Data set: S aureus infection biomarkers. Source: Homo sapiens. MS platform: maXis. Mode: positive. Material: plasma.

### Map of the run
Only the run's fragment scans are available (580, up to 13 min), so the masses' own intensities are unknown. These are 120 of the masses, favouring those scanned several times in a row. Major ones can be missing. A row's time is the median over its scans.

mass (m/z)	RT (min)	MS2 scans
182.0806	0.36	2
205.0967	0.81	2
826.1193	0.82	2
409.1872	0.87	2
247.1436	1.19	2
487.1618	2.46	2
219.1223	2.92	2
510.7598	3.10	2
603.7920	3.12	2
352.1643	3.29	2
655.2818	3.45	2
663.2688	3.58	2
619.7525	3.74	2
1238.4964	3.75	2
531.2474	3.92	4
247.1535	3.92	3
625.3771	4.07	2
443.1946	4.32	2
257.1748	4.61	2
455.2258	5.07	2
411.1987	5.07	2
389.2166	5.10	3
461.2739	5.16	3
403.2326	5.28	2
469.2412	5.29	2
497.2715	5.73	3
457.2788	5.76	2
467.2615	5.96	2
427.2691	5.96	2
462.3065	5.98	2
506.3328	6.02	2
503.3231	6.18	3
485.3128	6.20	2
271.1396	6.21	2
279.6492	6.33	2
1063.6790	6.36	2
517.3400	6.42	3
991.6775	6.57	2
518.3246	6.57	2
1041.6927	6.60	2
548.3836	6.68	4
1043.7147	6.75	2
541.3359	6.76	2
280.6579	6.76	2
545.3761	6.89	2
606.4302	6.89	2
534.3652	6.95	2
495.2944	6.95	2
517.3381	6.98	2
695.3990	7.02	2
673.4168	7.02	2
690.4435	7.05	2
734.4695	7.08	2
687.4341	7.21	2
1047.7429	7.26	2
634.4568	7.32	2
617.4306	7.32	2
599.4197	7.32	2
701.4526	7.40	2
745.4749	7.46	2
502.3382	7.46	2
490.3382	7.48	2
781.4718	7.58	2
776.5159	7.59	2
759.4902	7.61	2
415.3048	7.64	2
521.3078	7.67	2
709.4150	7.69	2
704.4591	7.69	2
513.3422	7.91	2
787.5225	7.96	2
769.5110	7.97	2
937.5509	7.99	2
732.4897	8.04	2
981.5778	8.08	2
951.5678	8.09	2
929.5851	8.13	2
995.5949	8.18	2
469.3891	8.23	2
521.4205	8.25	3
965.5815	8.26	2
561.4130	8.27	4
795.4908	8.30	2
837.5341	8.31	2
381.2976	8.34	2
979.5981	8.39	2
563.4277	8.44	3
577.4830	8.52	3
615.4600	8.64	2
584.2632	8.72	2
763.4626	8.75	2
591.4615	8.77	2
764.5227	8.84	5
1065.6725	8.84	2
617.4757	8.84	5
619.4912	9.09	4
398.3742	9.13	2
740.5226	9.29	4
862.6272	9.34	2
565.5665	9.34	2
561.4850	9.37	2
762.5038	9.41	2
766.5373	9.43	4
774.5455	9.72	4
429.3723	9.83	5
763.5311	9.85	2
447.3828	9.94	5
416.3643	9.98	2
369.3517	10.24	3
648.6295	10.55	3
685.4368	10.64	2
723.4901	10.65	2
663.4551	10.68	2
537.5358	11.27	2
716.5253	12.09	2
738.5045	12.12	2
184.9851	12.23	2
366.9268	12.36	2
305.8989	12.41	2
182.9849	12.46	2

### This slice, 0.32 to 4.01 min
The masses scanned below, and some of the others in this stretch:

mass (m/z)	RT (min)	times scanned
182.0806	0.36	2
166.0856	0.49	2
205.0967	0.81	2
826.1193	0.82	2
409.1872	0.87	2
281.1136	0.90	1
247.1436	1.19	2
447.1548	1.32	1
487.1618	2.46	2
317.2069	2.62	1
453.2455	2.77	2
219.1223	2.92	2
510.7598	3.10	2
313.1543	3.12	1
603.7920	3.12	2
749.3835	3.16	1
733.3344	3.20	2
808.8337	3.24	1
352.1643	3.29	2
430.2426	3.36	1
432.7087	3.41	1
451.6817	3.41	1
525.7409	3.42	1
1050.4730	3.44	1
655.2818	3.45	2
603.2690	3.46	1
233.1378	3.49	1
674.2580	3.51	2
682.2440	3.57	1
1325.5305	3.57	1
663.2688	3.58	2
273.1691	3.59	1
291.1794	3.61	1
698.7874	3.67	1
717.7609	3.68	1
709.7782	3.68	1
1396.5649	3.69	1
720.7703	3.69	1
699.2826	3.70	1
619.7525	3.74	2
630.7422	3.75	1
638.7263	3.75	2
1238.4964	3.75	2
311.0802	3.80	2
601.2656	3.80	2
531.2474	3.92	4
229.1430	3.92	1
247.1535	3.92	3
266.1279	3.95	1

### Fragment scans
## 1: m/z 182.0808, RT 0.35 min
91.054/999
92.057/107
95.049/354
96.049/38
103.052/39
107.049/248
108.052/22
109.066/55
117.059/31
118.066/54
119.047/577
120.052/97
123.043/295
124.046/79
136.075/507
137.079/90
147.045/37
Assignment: Level 2: Tyrosine | C9H11NO3 | [M+H]+ | NC(Cc1ccc(O)cc1)C(=O)O Ambiguous: 3-Hydroxyphenylalanine (NC(Cc1cccc(O)c1)C(=O)O) fits too.
Fragment ions:
- m/z 91.054 C7H7+ loss of C2H5NO3
- m/z 95.049 C6H7O+ loss of C3H5NO2
- m/z 107.049 C7H7O+ loss of C2H5NO2
- m/z 119.047 C8H7O+ loss of CH5NO2
- m/z 123.043 C7H7O2+ loss of C2H5NO
- m/z 136.075 C8H10NO+ loss of CH2O2

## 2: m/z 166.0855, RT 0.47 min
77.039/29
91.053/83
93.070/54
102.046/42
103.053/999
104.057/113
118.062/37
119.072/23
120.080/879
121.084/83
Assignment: Tentatively Phenylalanine, NC(Cc1ccccc1)C(=O)O (C9H11NO2, [M+H]+). (p = 0.68).
Chance of each structure for C9H11NO2 [M+H]+:
- Phenylalanine, NC(Cc1ccccc1)C(=O)O 0.68
- something else 0.32
Fragment ions:
- m/z 91.053 C7H7+ loss of C2H5NO2
- m/z 93.070 C7H9+ loss of C2H3NO2
- m/z 103.053 C8H7+ loss of CH5NO2
- m/z 120.080 C8H10N+ loss of CH2O2

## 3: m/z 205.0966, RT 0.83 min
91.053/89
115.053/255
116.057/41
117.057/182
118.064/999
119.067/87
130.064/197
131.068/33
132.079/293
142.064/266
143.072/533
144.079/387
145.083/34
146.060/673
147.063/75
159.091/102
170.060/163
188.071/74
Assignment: Level 2: Tryptophan | C11H12N2O2 | [M+H]+ | C(N)(Cc1c[nH]c2ccccc12)C(=O)O A positional isomer or stereoisomer could give the same spectrum.
Fragment ions:
- m/z 91.053 C7H7+ loss of C4H6N2O2
- m/z 115.053 C9H7+ loss of C2H6N2O2
- m/z 118.064 C8H8N+ (*c1c[nH]c2ccccc12)
- m/z 130.064 C9H8N+ indolylmethyl (quinolinium)
- m/z 132.079 C9H10N+ (*Cc1c[nH]c2ccccc12)
- m/z 142.064 C10H8N+ loss of CH5NO2
- m/z 144.079 C10H10N+ loss of CH3NO2
- m/z 146.060 C9H8NO+ loss of C2H5NO
- m/z 159.091 C10H11N2+ tryptophan immonium
- m/z 170.060 C11H8NO+ loss of H2O + NH3
- m/z 188.071 C11H10NO2+ loss of NH3

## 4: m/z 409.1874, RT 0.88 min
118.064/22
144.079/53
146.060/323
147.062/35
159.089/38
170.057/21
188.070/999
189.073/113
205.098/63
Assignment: The ion is C22H25N4O4+. (p = 0.99).
Fragment ions:
- m/z 144.079 C10H10N+
- m/z 146.060 C9H8NO+
- m/z 188.070 C11H10NO2+

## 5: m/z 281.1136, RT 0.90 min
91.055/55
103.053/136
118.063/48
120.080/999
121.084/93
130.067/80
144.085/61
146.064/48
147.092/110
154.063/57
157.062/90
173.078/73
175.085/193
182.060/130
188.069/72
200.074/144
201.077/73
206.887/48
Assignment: Asp-Phe, NC(CC(=O)O)C(=O)NC(Cc1ccccc1)C(=O)O or a close isomer (C13H16N2O5, [M+H]+). (p = 0.95). Class: Carboxylic acids and derivatives.
Fragment ions:
- m/z 91.055 C7H7+ loss of C6H10N2O5
- m/z 103.053 C8H7+ loss of C5H10N2O5
- m/z 120.080 C8H10N+ loss of C5H7NO5
- m/z 147.092 C9H11N2+ loss of C4H6O5
- m/z 154.063 C11H8N+
- m/z 175.085 C10H11N2O+ loss of C3H6O4
- m/z 182.060 C12H8NO+
- m/z 188.069 C11H10NO2+ loss of C2H7NO3
- m/z 201.077 C9H13O5+ loss of C4H4N2

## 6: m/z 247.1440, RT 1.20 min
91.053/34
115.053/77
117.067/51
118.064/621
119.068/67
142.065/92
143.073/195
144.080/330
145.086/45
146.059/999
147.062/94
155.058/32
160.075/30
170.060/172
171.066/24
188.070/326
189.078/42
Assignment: The ion is C14H19N2O2+. (p = 1.00). Class: Carboxylic acids and derivatives.
Fragment ions:
- m/z 115.053 C9H7+ loss of C5H12N2O2
- m/z 117.067 C9H9+ loss of C5H10N2O2
- m/z 118.064 C8H8N+ loss of C6H11NO2
- m/z 142.065 C10H8N+ loss of C4H11NO2
- m/z 144.080 C10H10N+ loss of C4H9NO2
- m/z 146.059 C9H8NO+ loss of C5H11NO
- m/z 170.060 C11H8NO+
- m/z 188.070 C11H10NO2+ loss of C3H9N

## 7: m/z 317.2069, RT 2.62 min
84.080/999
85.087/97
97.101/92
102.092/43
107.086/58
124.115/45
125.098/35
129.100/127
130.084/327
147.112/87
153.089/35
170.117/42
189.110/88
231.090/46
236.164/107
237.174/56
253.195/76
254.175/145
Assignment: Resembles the [M+H]+ spectrum of Lys-C8:0 (CCCCCCCC(=O)NC(CCCCN)C(=O)O, m/z 273.2173); the precursor differs by +CO2. That gives C15H28N2O5 ([M+H]+). Reads as a carboxyl group added. The scaffold is a hypothesis.
Fragment ions:
- m/z 84.080 C5H10N+
- m/z 102.092 C5H12NO+
- m/z 130.084 C6H12NO2+ loss of C9H17NO3
- m/z 147.112 C6H15N2O2+ loss of C9H14O3
- m/z 153.089 C9H13O2+ loss of C6H16N2O3
- m/z 254.175 C14H24NO3+ loss of CH5NO2

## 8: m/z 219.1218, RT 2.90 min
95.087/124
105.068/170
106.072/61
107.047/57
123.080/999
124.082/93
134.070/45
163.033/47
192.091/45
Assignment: Tentative composition C10H19O5+. (p = 0.63).
Fragment ions:
- m/z 95.087 C7H11+ loss of C3H8O5
- m/z 105.068 C8H9+
- m/z 107.047 C7H7O+
- m/z 123.080 C8H11O+

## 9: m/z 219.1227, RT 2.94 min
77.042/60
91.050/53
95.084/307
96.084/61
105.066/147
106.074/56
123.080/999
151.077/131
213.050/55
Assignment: Formula candidates: C10H19O5+, score 0.38.

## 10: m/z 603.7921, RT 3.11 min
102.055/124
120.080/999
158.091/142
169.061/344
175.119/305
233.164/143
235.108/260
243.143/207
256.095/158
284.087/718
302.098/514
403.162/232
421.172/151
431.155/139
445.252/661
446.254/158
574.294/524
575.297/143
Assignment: Fragments with one fitting formula: 102.055 C4H8NO2+.

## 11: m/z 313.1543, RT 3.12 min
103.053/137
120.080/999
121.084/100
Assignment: Phe-Phe, NC(Cc1ccccc1)C(=O)NC(Cc1ccccc1)C(=O)O or a close isomer (C18H20N2O3, [M+H]+). (p = 0.96).
Fragment ions:
- m/z 103.053 C8H7+
- m/z 120.080 C8H10N+ loss of C10H11NO3

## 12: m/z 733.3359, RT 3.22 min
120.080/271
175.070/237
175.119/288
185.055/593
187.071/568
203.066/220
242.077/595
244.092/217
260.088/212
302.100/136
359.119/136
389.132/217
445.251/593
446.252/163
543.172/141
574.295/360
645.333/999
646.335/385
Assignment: No annotation.

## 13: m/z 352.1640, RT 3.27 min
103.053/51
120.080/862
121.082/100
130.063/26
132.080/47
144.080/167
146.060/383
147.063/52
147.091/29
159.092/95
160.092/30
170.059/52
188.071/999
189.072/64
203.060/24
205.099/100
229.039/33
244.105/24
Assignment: Tentative: H-phe-trp-oh (C20H21N3O3, [M+H]+), O=C(O)C(Cc1c[nH]c2ccccc12)NC(=O)C(N)Cc1ccccc1, or a close isomer.
Fragment ions:
- m/z 103.053 C8H7+
- m/z 120.080 C8H10N+
- m/z 130.063 C9H8N+
- m/z 146.060 C9H8NO+
- m/z 159.092 C10H11N2+ loss of C10H11NO3
- m/z 188.071 C11H10NO2+ loss of C9H12N2O

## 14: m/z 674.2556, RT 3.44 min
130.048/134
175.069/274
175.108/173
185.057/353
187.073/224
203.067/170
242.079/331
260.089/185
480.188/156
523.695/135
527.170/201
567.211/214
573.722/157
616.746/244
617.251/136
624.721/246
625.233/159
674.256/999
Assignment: Unassigned.

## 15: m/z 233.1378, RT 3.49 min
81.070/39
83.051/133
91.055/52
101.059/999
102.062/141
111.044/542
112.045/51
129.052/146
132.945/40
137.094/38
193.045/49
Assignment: Formula candidates: C11H21O5+, score 0.80. The first would be C11H20O5 as [M+H]+. If C11H21O5+: assigned ions: 129.052 C6H9O3+, 111.044 C6H7O2+, 101.059 C5H9O2+, 91.055 C7H7+, 83.051 C5H7O+.

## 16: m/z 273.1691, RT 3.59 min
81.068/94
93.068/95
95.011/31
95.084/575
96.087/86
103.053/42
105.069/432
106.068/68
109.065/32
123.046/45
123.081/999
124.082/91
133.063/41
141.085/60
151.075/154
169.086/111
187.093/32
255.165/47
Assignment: Tentative composition C14H25O5+. (p = 0.62).
Fragment ions:
- m/z 81.068 C6H9+ loss of C8H16O5
- m/z 93.068 C7H9+ loss of C7H16O5
- m/z 95.084 C7H11+ loss of C7H14O5
- m/z 103.053 C8H7+
- m/z 105.069 C8H9+
- m/z 123.081 C8H11O+ loss of C6H14O4
- m/z 133.063 C9H9O+
- m/z 169.086 C9H13O3+ loss of C5H12O2

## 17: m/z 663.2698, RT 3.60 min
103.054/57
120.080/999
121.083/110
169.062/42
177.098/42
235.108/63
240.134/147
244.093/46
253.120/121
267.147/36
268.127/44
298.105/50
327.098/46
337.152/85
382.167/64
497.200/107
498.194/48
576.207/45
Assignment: No annotation.

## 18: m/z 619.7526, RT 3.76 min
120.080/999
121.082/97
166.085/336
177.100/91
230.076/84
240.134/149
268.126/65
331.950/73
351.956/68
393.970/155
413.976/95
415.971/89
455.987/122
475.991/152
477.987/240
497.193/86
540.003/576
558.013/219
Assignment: Likely inorganic or metal-containing ion. A better scan would help confirm this. (p = 0.77)

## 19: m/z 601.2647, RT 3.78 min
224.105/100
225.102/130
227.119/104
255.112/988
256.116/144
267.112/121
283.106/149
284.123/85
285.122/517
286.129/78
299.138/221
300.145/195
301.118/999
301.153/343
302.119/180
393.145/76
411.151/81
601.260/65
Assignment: Ion C33H37N4O7+, likely [M+H]+ of C33H36N4O7; structure open. (p = 0.97).
Fragment ions:
- m/z 224.105 C15H14NO+
- m/z 225.102 C14H13N2O+
- m/z 227.119 C14H15N2O+
- m/z 255.112 C15H15N2O2+
- m/z 267.112 C16H15N2O2+
- m/z 283.106 C16H15N2O3+
- m/z 284.123 C12H18N3O5+
- m/z 285.122 C16H17N2O3+
- m/z 286.129 C13H20NO6+
- m/z 299.138 C17H19N2O3+
- m/z 411.151 C22H23N2O6+ loss of C11H14N2O
- m/z 601.260 C33H37N4O7+ (precursor)

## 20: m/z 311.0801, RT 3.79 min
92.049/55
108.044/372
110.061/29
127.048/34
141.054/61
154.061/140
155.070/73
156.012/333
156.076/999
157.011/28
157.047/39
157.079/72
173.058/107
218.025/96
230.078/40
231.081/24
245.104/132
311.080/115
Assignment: [M+H]+ of C12H14N4O4S, probably Sulfadimethoxine, COc1cc(NS(=O)(=O)c2ccc(N)cc2)nc(OC)n1. (p = 0.79). Class: Benzene and substituted derivatives.
Chance of each structure for C12H14N4O4S [M+H]+:
- Sulfadimethoxine, COc1cc(NS(=O)(=O)c2ccc(N)cc2)nc(OC)n1 0.79
- sulphamoprine, COc1cc(OC)nc(NS(=O)(=O)c2ccc(N)cc2)n1 0.09
- Sulfadoxine, COc1ncnc(NS(=O)(=O)c2ccc(N)cc2)c1OC 0.05
- something else 0.07
Fragment ions:
- m/z 92.049 C6H6N+ (*c1ccc(N)cc1)
- m/z 108.044 C6H6NO+
- m/z 141.054 C7H9O3+ loss of C5H6N4OS
- m/z 154.061 C6H8N3O2+ (*Nc1cc(OC)nc(OC)n1)
- m/z 155.070 C8H11O3+ loss of C4H4N4OS
- m/z 156.012 C6H6NO2S+ (*S(=O)(=O)c1ccc(N)cc1)
- m/z 156.076 C6H10N3O2+ (*Nc1cc(OC)nc(OC)n1)
- m/z 218.025 C11H8NO2S+ loss of CH7N3O2
- m/z 245.104 C12H13N4O2+ loss of H2O2S
- m/z 311.080 C12H15N4O4S+ (precursor)

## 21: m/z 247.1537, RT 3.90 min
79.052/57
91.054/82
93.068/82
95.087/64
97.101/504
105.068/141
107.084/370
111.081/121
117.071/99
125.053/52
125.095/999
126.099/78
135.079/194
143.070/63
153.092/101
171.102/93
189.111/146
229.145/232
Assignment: Tentatively 9-(3-hydroxypropoxy)-9-oxononanoic acid, O=C(O)CCCCCCCC(=O)OCCCO (C12H22O5, [M+H]+). (p = 0.62).
Chance of each structure for C12H22O5 [M+H]+:
- 9-(3-hydroxypropoxy)-9-oxononanoic acid, O=C(O)CCCCCCCC(=O)OCCCO 0.62
- 9-(2-hydroxypropoxy)-9-oxononanoic acid, CC(O)COC(=O)CCCCCCCC(=O)O 0.07
- something else 0.31
Fragment ions:
- m/z 91.054 C7H7+
- m/z 93.068 C7H9+
- m/z 95.087 C7H11+ loss of C5H12O5
- m/z 97.101 C7H13+ loss of C5H10O5
- m/z 105.068 C8H9+
- m/z 107.084 C8H11+
- m/z 111.081 C7H11O+ loss of C5H12O4
- m/z 117.071 C9H9+
- m/z 125.095 C8H13O+ loss of C4H10O4
- m/z 135.079 C9H11O+
- m/z 143.070 C7H11O3+ loss of C5H12O2
- m/z 153.092 C9H13O2+
- m/z 171.102 C9H15O3+ loss of C3H8O2
- m/z 189.111 C9H17O4+ loss of C3H6O
- m/z 229.145 C12H21O4+ loss of H2O

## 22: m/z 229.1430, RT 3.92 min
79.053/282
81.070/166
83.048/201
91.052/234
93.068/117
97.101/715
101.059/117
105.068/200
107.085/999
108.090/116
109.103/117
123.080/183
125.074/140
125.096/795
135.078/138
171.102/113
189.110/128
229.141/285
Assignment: Comes out with scan 21, and together they fit one molecule, C12H22O5, as [M+H]+ there and [M+H-H2O]+ here. The ion is then C12H21O4+.
Fragment ions:
- m/z 79.053 C6H7+ loss of C6H14O4
- m/z 81.070 C6H9+ loss of C6H12O4
- m/z 83.048 C5H7O+ loss of C7H14O3
- m/z 91.052 C7H7+
- m/z 93.068 C7H9+ loss of C5H12O4
- m/z 97.101 C7H13+ loss of C5H8O4
- m/z 101.059 C5H9O2+ loss of C7H12O2
- m/z 105.068 C8H9+
- m/z 107.085 C8H11+ loss of C4H10O4
- m/z 123.080 C8H11O+ loss of C4H10O3
- m/z 125.096 C8H13O+ loss of C4H8O3
- m/z 135.078 C9H11O+
- m/z 171.102 C9H15O3+ loss of C3H6O
- m/z 189.110 C9H17O4+ loss of C3H4
- m/z 229.141 C12H21O4+ (precursor)

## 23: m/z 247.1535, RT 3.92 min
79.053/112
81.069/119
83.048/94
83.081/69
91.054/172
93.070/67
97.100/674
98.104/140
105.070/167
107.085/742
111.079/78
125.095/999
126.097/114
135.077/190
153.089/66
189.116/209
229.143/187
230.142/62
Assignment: Tentatively 9-(3-hydroxypropoxy)-9-oxononanoic acid, O=C(O)CCCCCCCC(=O)OCCCO (C12H22O5, [M+H]+). (p = 0.63).
Chance of each structure for C12H22O5 [M+H]+:
- 9-(3-hydroxypropoxy)-9-oxononanoic acid, O=C(O)CCCCCCCC(=O)OCCCO 0.63
- 9-(2-hydroxypropoxy)-9-oxononanoic acid, CC(O)COC(=O)CCCCCCCC(=O)O 0.07
- something else 0.30
Fragment ions:
- m/z 79.053 C6H7+
- m/z 81.069 C6H9+ loss of C6H14O5
- m/z 83.048 C5H7O+ loss of C7H16O4
- m/z 91.054 C7H7+
- m/z 93.070 C7H9+
- m/z 97.100 C7H13+ loss of C5H10O5
- m/z 105.070 C8H9+
- m/z 107.085 C8H11+
- m/z 111.079 C7H11O+ loss of C5H12O4
- m/z 125.095 C8H13O+ loss of C4H10O4
- m/z 153.089 C9H13O2+
- m/z 229.143 C12H21O4+ loss of H2O

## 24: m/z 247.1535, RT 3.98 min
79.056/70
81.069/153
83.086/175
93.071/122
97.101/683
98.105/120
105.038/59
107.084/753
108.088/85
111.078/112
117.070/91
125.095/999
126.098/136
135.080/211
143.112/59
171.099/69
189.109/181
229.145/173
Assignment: Tentatively 9-(3-hydroxypropoxy)-9-oxononanoic acid, O=C(O)CCCCCCCC(=O)OCCCO (C12H22O5, [M+H]+). (p = 0.63).
Chance of each structure for C12H22O5 [M+H]+:
- 9-(3-hydroxypropoxy)-9-oxononanoic acid, O=C(O)CCCCCCCC(=O)OCCCO 0.63
- 9-(2-hydroxypropoxy)-9-oxononanoic acid, CC(O)COC(=O)CCCCCCCC(=O)O 0.07
- something else 0.30
Fragment ions:
- m/z 79.056 C6H7+
- m/z 81.069 C6H9+ loss of C6H14O5
- m/z 83.086 C6H11+ loss of C6H12O5
- m/z 93.071 C7H9+
- m/z 97.101 C7H13+ loss of C5H10O5
- m/z 107.084 C8H11+
- m/z 117.070 C9H9+
- m/z 125.095 C8H13O+ loss of C4H10O4
- m/z 135.080 C9H11O+
- m/z 171.099 C9H15O3+ loss of C3H8O2
- m/z 189.109 C9H17O4+ loss of C3H6O
- m/z 229.145 C12H21O4+ loss of H2O

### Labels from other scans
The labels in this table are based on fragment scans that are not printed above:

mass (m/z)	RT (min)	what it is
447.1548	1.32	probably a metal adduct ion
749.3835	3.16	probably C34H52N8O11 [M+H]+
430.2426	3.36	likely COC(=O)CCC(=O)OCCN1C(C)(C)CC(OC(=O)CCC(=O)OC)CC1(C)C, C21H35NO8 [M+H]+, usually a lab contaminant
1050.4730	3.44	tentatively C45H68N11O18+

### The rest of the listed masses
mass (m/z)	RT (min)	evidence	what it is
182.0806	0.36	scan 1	putatively Tyrosine or an isomer, C9H11NO3 [M+H]+
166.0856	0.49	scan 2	tentatively Phenylalanine, C9H11NO2 [M+H]+
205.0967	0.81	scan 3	putatively Tryptophan, C11H12N2O2 [M+H]+
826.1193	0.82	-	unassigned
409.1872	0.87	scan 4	C22H25N4O4+
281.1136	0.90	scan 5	Asp-Phe or an isomer, C13H16N2O5 [M+H]+
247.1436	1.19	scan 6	C14H19N2O2+
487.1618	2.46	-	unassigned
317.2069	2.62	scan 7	probably C15H28N2O5 [M+H]+
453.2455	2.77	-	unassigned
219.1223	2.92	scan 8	tentatively C10H19O5+
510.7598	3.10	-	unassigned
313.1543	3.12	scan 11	Phe-Phe or an isomer, C18H20N2O3 [M+H]+
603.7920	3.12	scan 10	unassigned
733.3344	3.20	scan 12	unassigned
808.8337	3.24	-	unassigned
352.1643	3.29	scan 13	tentatively H-phe-trp-oh or an isomer, C20H21N3O3 [M+H]+
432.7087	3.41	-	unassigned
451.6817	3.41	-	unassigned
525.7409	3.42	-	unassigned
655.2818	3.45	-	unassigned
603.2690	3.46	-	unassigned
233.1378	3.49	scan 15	unassigned
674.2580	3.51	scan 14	unassigned
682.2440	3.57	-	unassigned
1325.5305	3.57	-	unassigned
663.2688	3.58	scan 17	unassigned
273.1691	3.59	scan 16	tentatively C14H25O5+
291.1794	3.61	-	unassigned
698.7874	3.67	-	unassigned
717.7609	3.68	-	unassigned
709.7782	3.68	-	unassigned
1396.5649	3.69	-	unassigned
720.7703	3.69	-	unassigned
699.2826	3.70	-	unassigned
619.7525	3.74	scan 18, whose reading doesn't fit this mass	unassigned
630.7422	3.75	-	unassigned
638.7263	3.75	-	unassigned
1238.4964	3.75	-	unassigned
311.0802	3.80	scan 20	likely Sulfadimethoxine, C12H14N4O4S [M+H]+, often an added standard
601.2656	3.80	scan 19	probably C33H36N4O7 [M+H]+
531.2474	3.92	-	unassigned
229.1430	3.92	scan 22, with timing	probably [M+H-H2O]+ of the molecule that gives 247.1535 (tentatively 9-(3-hydroxypropoxy)-9-oxononanoic acid), usually a lab contaminant
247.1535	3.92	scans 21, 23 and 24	tentatively 9-(3-hydroxypropoxy)-9-oxononanoic acid, C12H22O5 [M+H]+, usually a lab contaminant
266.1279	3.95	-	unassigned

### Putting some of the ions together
- At 3.92 min, 2 masses probably come from one molecule, tentatively 9-(3-hydroxypropoxy)-9-oxononanoic acid (C12H22O5), usually a lab contaminant: 247.1535 [M+H]+ and 229.1430 [M+H-H2O]+.